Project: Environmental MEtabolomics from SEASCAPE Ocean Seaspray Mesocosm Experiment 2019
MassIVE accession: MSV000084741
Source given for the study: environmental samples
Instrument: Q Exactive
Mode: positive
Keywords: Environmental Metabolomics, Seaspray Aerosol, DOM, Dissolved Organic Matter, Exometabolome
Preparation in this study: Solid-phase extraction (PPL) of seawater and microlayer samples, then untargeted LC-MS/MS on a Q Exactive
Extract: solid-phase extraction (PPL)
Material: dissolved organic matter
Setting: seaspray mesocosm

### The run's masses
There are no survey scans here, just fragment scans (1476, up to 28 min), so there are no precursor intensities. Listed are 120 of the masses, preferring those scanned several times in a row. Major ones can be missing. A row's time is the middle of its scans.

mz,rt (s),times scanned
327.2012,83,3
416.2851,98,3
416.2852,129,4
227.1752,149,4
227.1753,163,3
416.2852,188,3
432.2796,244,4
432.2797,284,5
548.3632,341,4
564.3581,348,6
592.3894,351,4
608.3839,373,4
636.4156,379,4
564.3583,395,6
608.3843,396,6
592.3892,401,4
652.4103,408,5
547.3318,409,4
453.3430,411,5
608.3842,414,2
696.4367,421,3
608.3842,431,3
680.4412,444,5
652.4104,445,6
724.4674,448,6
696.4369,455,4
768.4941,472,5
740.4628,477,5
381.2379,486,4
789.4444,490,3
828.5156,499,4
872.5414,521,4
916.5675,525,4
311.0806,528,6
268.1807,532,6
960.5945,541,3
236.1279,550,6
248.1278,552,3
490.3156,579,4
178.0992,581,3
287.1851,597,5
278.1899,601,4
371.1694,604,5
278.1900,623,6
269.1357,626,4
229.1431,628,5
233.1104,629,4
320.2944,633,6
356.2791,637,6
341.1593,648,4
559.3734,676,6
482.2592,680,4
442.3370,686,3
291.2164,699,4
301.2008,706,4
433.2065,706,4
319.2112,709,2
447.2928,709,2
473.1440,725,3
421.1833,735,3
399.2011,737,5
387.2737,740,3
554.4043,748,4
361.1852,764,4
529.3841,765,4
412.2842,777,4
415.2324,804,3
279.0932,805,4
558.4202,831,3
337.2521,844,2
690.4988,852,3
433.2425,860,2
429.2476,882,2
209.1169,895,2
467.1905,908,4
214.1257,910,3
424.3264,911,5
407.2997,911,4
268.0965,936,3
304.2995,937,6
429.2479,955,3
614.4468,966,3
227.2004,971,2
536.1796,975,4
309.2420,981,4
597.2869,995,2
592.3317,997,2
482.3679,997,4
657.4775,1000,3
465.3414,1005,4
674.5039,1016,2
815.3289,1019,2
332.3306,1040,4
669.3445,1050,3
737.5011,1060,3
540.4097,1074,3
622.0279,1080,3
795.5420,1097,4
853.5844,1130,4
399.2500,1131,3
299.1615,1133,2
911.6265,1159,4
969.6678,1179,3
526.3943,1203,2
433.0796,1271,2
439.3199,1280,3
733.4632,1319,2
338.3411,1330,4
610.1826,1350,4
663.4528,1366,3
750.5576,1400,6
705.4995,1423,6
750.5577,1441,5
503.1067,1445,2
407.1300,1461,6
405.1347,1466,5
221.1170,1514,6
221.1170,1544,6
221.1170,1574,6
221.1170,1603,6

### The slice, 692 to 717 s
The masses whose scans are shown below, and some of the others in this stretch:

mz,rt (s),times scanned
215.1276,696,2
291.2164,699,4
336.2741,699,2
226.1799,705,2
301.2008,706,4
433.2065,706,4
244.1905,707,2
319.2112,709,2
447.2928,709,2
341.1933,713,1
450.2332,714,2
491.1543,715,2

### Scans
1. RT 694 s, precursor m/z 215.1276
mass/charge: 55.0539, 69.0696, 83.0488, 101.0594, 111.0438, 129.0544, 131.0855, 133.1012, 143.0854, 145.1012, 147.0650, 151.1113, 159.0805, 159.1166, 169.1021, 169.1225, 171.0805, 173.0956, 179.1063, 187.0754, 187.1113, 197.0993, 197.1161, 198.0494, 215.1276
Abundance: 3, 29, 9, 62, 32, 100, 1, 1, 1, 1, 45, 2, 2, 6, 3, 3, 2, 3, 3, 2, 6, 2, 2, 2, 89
Ion C11H19O4+, likely [M+H]+ of C11H18O4; structure open.
Ranked candidates for C11H18O4 [M+H]+:
1,7-dioxacyclotridecane-8,13-dione, O=C1CCCCC(=O)OCCCCCO1: 0.17
3,3-dimethyl-1,5-dioxacycloundecane-6,11-dione, CC1(C)COC(=O)CCCCC(=O)OC1: 0.06
other: 0.77
Peaks:
215.1276 C11H19O4+ (precursor)
147.0650 C6H11O4+ loss of C5H8
129.0544 C6H9O3+ loss of C5H10O
111.0438 C6H7O2+ loss of C5H12O2
101.0594 C5H9O2+ loss of C6H10O2
83.0488 C5H7O+ loss of C6H12O3
69.0696 C5H9+ loss of C6H10O4

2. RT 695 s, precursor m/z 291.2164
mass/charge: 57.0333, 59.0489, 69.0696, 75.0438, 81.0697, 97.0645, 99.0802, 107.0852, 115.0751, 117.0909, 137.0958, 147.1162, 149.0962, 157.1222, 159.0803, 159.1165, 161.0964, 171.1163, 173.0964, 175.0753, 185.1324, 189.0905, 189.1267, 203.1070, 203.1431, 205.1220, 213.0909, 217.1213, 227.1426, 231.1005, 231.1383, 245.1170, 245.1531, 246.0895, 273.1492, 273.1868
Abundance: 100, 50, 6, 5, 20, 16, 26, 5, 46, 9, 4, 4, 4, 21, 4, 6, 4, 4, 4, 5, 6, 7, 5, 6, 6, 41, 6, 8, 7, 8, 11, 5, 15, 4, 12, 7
Ion C15H31O5+, likely [M+H]+ of C15H30O5; structure open.
Ranked candidates:
C=CCOCC(C)OCC(C)OCC(C)OCC(C)O as [M+H]+: 0.24
2-[2-[2-(2-prop-2-enoxypropoxy)propoxy]propoxy]propan-1-ol, C=CCOC(C)COC(C)COC(C)COC(C)CO as [M+H]+: 0.08
PPG (5), CC(O)COC(C)COC(C)COC(C)COC(C)CO as [M+H-H2O]+: 0.04
other: 0.64
Peaks:
203.1431 C14H19O+
189.1267 C13H17O+
159.1165 C12H15+
157.1222 C9H17O2+ loss of C6H14O3
149.0962 C10H13O+
147.1162 C11H15+
117.0909 C6H13O2+ loss of C9H18O3
115.0751 C6H11O2+ loss of C9H20O3
107.0852 C8H11+
99.0802 C6H11O+ loss of C9H20O4
97.0645 C6H9O+
81.0697 C6H9+
75.0438 C3H7O2+
69.0696 C5H9+
59.0489 C3H7O+
57.0333 C3H5O+

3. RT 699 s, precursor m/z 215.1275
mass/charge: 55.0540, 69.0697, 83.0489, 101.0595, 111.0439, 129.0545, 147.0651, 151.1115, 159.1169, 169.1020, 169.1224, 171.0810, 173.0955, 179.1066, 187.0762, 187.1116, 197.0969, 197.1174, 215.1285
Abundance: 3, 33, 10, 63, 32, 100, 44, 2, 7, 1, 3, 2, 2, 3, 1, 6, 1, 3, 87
Ion C11H19O4+, likely [M+H]+ of C11H18O4; structure open.
Ranked candidates for C11H18O4 [M+H]+:
3,3-dimethyl-1,5-dioxacycloundecane-6,11-dione, CC1(C)COC(=O)CCCCC(=O)OC1: 0.09
1,7-dioxacyclotridecane-8,13-dione, O=C1CCCCC(=O)OCCCCCO1: 0.09
other: 0.82
Peaks:
215.1285 C11H19O4+ (precursor)
147.0651 C6H11O4+ loss of C5H8
129.0545 C6H9O3+ loss of C5H10O
111.0439 C6H7O2+ loss of C5H12O2
101.0595 C5H9O2+ loss of C6H10O2
83.0489 C5H7O+ loss of C6H12O3
69.0697 C5H9+ loss of C6H10O4

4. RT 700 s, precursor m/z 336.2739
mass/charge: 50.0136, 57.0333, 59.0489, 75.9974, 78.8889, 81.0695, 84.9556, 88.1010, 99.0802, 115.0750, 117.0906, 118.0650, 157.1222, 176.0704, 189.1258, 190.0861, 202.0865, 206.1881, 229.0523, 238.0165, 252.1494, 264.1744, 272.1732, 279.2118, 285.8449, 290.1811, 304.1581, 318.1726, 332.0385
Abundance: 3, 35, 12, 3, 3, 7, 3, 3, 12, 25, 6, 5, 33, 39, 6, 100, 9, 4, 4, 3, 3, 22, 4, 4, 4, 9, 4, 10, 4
The ion is C17H38NO5+. This scan alone may not settle the call.

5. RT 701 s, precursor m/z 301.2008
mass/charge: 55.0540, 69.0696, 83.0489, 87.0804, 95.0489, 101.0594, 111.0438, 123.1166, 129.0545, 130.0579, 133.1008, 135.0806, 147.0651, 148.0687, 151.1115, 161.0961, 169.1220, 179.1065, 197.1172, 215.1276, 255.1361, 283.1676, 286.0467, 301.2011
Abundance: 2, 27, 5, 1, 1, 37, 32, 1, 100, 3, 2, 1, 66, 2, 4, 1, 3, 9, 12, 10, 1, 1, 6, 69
The ion is C16H29O5+.
Peaks:
301.2011 C16H29O5+ (precursor)
215.1276 C11H19O4+ loss of C5H10O
197.1172 C11H17O3+ loss of C5H12O2
151.1115 C10H15O+ loss of C6H14O4
147.0651 C6H11O4+ loss of C10H18O
129.0545 C6H9O3+ loss of C10H20O2
111.0438 C6H7O2+ loss of C10H22O3
101.0594 C5H9O2+
83.0489 C5H7O+
69.0696 C5H9+

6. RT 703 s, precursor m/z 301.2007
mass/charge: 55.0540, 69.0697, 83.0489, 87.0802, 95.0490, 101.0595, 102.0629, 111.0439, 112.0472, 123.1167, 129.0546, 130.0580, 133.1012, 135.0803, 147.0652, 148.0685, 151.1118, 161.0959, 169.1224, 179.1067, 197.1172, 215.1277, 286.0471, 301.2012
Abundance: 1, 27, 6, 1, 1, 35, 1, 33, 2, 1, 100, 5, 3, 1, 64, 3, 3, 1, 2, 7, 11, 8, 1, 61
The ion is C16H29O5+.
Peaks:
301.2012 C16H29O5+ (precursor)
215.1277 C11H19O4+ loss of C5H10O
197.1172 C11H17O3+ loss of C5H12O2
147.0652 C6H11O4+ loss of C10H18O
129.0546 C6H9O3+ loss of C10H20O2
111.0439 C6H7O2+ loss of C10H22O3
101.0595 C5H9O2+
83.0489 C5H7O+
69.0697 C5H9+

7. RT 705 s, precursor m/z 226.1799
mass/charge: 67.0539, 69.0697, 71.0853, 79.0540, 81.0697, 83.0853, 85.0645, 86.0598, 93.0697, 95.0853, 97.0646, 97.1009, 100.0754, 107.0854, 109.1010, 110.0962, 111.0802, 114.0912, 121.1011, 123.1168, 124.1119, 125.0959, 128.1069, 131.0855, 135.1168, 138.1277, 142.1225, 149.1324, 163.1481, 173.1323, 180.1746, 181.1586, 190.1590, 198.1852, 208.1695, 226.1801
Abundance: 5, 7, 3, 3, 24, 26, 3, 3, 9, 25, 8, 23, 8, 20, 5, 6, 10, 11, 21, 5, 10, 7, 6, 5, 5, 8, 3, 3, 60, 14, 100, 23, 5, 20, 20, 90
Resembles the [M+H-H2O]+ spectrum of Brassylic acid (O=C(O)CCCCCCCCCCCC(=O)O, m/z 227.1642); the precursor differs by +HN -O. Ion formula C13H24NO2+. The scaffold is a hypothesis.
Peaks:
226.1801 C13H24NO2+ (precursor)
208.1695 C13H22NO+ loss of H2O
190.1590 C13H20N+ loss of 2 H2O
181.1586 C12H21O+ loss of CH3NO
180.1746 C12H22N+ loss of CH2O2
173.1323 C13H17+ loss of 2 H2O + NH3
163.1481 C12H19+ loss of CH5NO2
149.1324 C11H17+ loss of C2H7NO2
138.1277 C9H16N+ loss of C4H8O2
135.1168 C10H15+ loss of C3H9NO2
131.0855 C10H11+
128.1069 C7H14NO+ loss of C6H10O
125.0959 C8H13O+ loss of C5H11NO
124.1119 C8H14N+ loss of C5H10O2
123.1168 C9H15+ loss of C4H9NO2
121.1011 C9H13+ loss of C4H11NO2
114.0912 C6H12NO+ loss of C7H12O
111.0802 C7H11O+ loss of C6H13NO
110.0962 C7H12N+ loss of C6H12O2
109.1010 C8H13+ loss of C5H11NO2
107.0854 C8H11+ loss of C5H13NO2
100.0754 C5H10NO+ loss of C8H14O
97.1009 C7H13+ loss of C6H11NO2
97.0646 C6H9O+ loss of C7H15NO
95.0853 C7H11+ loss of C6H13NO2
93.0697 C7H9+ loss of C6H15NO2
85.0645 C5H9O+ loss of C8H15NO
83.0853 C6H11+ loss of C7H13NO2
81.0697 C6H9+ loss of C7H15NO2
79.0540 C6H7+ loss of C7H17NO2

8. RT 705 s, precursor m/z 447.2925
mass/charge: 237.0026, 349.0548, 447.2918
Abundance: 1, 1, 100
The ion is C21H44NaO8+. Another ion of the same compound would help confirm this.

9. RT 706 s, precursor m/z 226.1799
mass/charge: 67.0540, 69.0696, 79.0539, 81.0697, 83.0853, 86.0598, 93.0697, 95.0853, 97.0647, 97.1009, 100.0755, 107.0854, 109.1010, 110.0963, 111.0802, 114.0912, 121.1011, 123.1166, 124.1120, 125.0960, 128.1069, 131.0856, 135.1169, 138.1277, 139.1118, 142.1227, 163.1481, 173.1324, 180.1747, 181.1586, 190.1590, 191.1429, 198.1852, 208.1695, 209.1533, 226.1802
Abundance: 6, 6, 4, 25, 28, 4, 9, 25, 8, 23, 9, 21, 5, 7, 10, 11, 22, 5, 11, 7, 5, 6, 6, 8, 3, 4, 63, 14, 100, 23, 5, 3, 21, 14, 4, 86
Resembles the [M+H-H2O]+ spectrum of Brassylic acid (O=C(O)CCCCCCCCCCCC(=O)O, m/z 227.1642); the precursor differs by +HN -O. Ion formula C13H24NO2+. The scaffold is a hypothesis.
Peaks:
226.1802 C13H24NO2+ (precursor)
209.1533 C13H21O2+ loss of NH3
208.1695 C13H22NO+ loss of H2O
191.1429 C13H19O+ loss of H2O + NH3
190.1590 C13H20N+ loss of 2 H2O
181.1586 C12H21O+ loss of CH3NO
180.1747 C12H22N+ loss of CH2O2
173.1324 C13H17+ loss of 2 H2O + NH3
163.1481 C12H19+ loss of CH5NO2
139.1118 C9H15O+ loss of C4H9NO
138.1277 C9H16N+ loss of C4H8O2
135.1169 C10H15+ loss of C3H9NO2
131.0856 C10H11+
128.1069 C7H14NO+ loss of C6H10O
125.0960 C8H13O+ loss of C5H11NO
124.1120 C8H14N+ loss of C5H10O2
123.1166 C9H15+ loss of C4H9NO2
121.1011 C9H13+ loss of C4H11NO2
114.0912 C6H12NO+ loss of C7H12O
111.0802 C7H11O+ loss of C6H13NO
110.0963 C7H12N+ loss of C6H12O2
109.1010 C8H13+ loss of C5H11NO2
107.0854 C8H11+ loss of C5H13NO2
100.0755 C5H10NO+ loss of C8H14O
97.1009 C7H13+ loss of C6H11NO2
97.0647 C6H9O+ loss of C7H15NO
95.0853 C7H11+ loss of C6H13NO2
93.0697 C7H9+ loss of C6H15NO2
83.0853 C6H11+ loss of C7H13NO2
81.0697 C6H9+ loss of C7H15NO2
79.0539 C6H7+ loss of C7H17NO2

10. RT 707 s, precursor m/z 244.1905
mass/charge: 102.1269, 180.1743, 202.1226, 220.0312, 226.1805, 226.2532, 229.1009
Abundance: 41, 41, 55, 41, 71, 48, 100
The ion is C13H26NO3+. This scan alone may not settle the call.

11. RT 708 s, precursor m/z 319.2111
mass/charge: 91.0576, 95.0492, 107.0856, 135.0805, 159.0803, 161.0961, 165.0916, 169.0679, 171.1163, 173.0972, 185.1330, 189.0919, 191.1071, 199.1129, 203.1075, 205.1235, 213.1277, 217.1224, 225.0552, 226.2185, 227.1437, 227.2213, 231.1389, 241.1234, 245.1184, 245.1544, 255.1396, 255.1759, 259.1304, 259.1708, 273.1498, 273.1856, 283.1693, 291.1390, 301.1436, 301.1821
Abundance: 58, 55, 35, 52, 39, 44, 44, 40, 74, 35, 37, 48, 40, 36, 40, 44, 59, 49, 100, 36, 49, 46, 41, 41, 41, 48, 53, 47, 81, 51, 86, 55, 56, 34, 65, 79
The ion is C16H31O6+. Another ion of the same compound would help confirm this.

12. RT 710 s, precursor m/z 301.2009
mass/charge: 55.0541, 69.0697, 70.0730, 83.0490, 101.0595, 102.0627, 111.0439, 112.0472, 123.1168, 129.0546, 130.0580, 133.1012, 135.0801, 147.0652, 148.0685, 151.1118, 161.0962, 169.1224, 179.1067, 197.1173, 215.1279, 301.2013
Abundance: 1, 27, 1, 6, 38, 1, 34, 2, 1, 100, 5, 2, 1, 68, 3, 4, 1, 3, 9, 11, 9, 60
The ion is C16H29O5+.
Peaks:
301.2013 C16H29O5+ (precursor)
215.1279 C11H19O4+ loss of C5H10O
197.1173 C11H17O3+ loss of C5H12O2
151.1118 C10H15O+ loss of C6H14O4
147.0652 C6H11O4+ loss of C10H18O
129.0546 C6H9O3+ loss of C10H20O2
111.0439 C6H7O2+ loss of C10H22O3
101.0595 C5H9O2+
83.0490 C5H7O+
69.0697 C5H9+

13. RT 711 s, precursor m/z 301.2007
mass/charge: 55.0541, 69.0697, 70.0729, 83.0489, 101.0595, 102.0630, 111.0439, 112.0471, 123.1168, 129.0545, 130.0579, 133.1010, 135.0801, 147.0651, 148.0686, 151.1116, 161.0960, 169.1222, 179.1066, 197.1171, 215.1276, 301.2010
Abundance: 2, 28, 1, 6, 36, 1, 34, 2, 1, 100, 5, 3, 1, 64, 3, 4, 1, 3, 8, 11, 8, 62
The ion is C16H29O5+.
Peaks:
301.2010 C16H29O5+ (precursor)
215.1276 C11H19O4+ loss of C5H10O
197.1171 C11H17O3+ loss of C5H12O2
151.1116 C10H15O+ loss of C6H14O4
147.0651 C6H11O4+ loss of C10H18O
129.0545 C6H9O3+ loss of C10H20O2
111.0439 C6H7O2+ loss of C10H22O3
101.0595 C5H9O2+
83.0489 C5H7O+
69.0697 C5H9+

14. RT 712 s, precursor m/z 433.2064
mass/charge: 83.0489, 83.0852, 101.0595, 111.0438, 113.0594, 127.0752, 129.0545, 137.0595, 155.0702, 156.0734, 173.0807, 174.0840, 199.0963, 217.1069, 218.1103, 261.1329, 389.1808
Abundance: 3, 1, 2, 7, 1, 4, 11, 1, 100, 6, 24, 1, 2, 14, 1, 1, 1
The ion is C20H33O10+. Class: Carboxylic acids and derivatives.
Peaks:
217.1069 C10H17O5+
173.0807 C8H13O4+
155.0702 C8H11O3+
129.0545 C6H9O3+
127.0752 C7H11O2+
111.0438 C6H7O2+

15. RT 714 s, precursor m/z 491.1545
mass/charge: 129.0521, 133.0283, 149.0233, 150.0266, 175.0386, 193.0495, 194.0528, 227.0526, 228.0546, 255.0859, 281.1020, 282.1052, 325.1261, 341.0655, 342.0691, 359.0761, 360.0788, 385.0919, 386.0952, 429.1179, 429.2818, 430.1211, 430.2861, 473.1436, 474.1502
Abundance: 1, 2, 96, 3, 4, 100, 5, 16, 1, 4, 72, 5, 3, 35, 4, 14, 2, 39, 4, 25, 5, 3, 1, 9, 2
[M+H]+ of C24H26O11; a weak lead is O=C(OCCO)c1ccc(C(=O)OCCOC(=O)c2ccc(C(=O)OCCOCCO)cc2)cc1 or something close to it. Class: Carboxylic acids and derivatives.
Ranked candidates for C24H26O11 [M+H]+:
O=C(OCCO)c1ccc(C(=O)OCCOC(=O)c2ccc(C(=O)OCCOCCO)cc2)cc1: 0.24
other: 0.76
Peaks:
473.1436 C24H25O10+ loss of H2O
429.1179 C22H21O9+ loss of C2H6O2
385.0919 C20H17O8+ loss of C4H10O3
359.0761 C18H15O8+ loss of C6H12O3
341.0655 C18H13O7+ loss of C6H14O4
281.1020 C14H17O6+
255.0859 C12H15O6+
193.0495 C10H9O4+
149.0233 C8H5O3+

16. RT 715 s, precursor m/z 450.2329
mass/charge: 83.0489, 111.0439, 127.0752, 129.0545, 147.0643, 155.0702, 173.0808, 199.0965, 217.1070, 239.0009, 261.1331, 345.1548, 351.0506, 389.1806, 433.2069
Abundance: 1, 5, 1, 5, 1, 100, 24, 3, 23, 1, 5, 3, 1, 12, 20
Likely 1,4,7,14,17,20-hexaoxacyclohexacosane-8,13,21,26-tetrone, O=C1CCCCC(=O)OCCOCCOC(=O)CCCCC(=O)OCCOCCO1 (C20H32O10, [M+NH4]+). Class: Carboxylic acids and derivatives.
Ranked candidates for C20H32O10 [M+NH4]+:
1,4,7,14,17,20-hexaoxacyclohexacosane-8,13,21,26-tetrone, O=C1CCCCC(=O)OCCOCCOC(=O)CCCCC(=O)OCCOCCO1: 0.72
other: 0.28
Peaks:
433.2069 C20H33O10+ loss of NH3
389.1806 C18H29O9+ loss of C2H7NO
261.1331 C12H21O6+ loss of C8H15NO4
217.1070 C10H17O5+
173.0808 C8H13O4+
155.0702 C8H11O3+
129.0545 C6H9O3+
111.0439 C6H7O2+

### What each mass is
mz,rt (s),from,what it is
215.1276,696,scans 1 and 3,probably C11H18O4 [M+H]+
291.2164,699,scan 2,probably C15H30O5 [M+H]+
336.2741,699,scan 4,probably C17H38NO5+
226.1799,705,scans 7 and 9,C13H24NO2+
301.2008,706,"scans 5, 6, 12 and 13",C16H29O5+
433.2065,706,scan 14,C20H33O10+
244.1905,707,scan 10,probably C13H26NO3+
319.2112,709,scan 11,probably C16H31O6+
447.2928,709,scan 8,probably C21H44NaO8+
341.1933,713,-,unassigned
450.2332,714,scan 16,"likely 1,4,7,14,17,20-hexaoxacyclohexacosane-8,13,21,26-tetrone, C20H32O10 [M+NH4]+, usually a lab contaminant"
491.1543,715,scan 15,"tentatively O=C(OCCO)c1ccc(C(=O)OCCOC(=O)c2ccc(C(=O)OCCOCCO)cc2)cc1 or an isomer, C24H26O11 [M+H]+, usually a lab contaminant"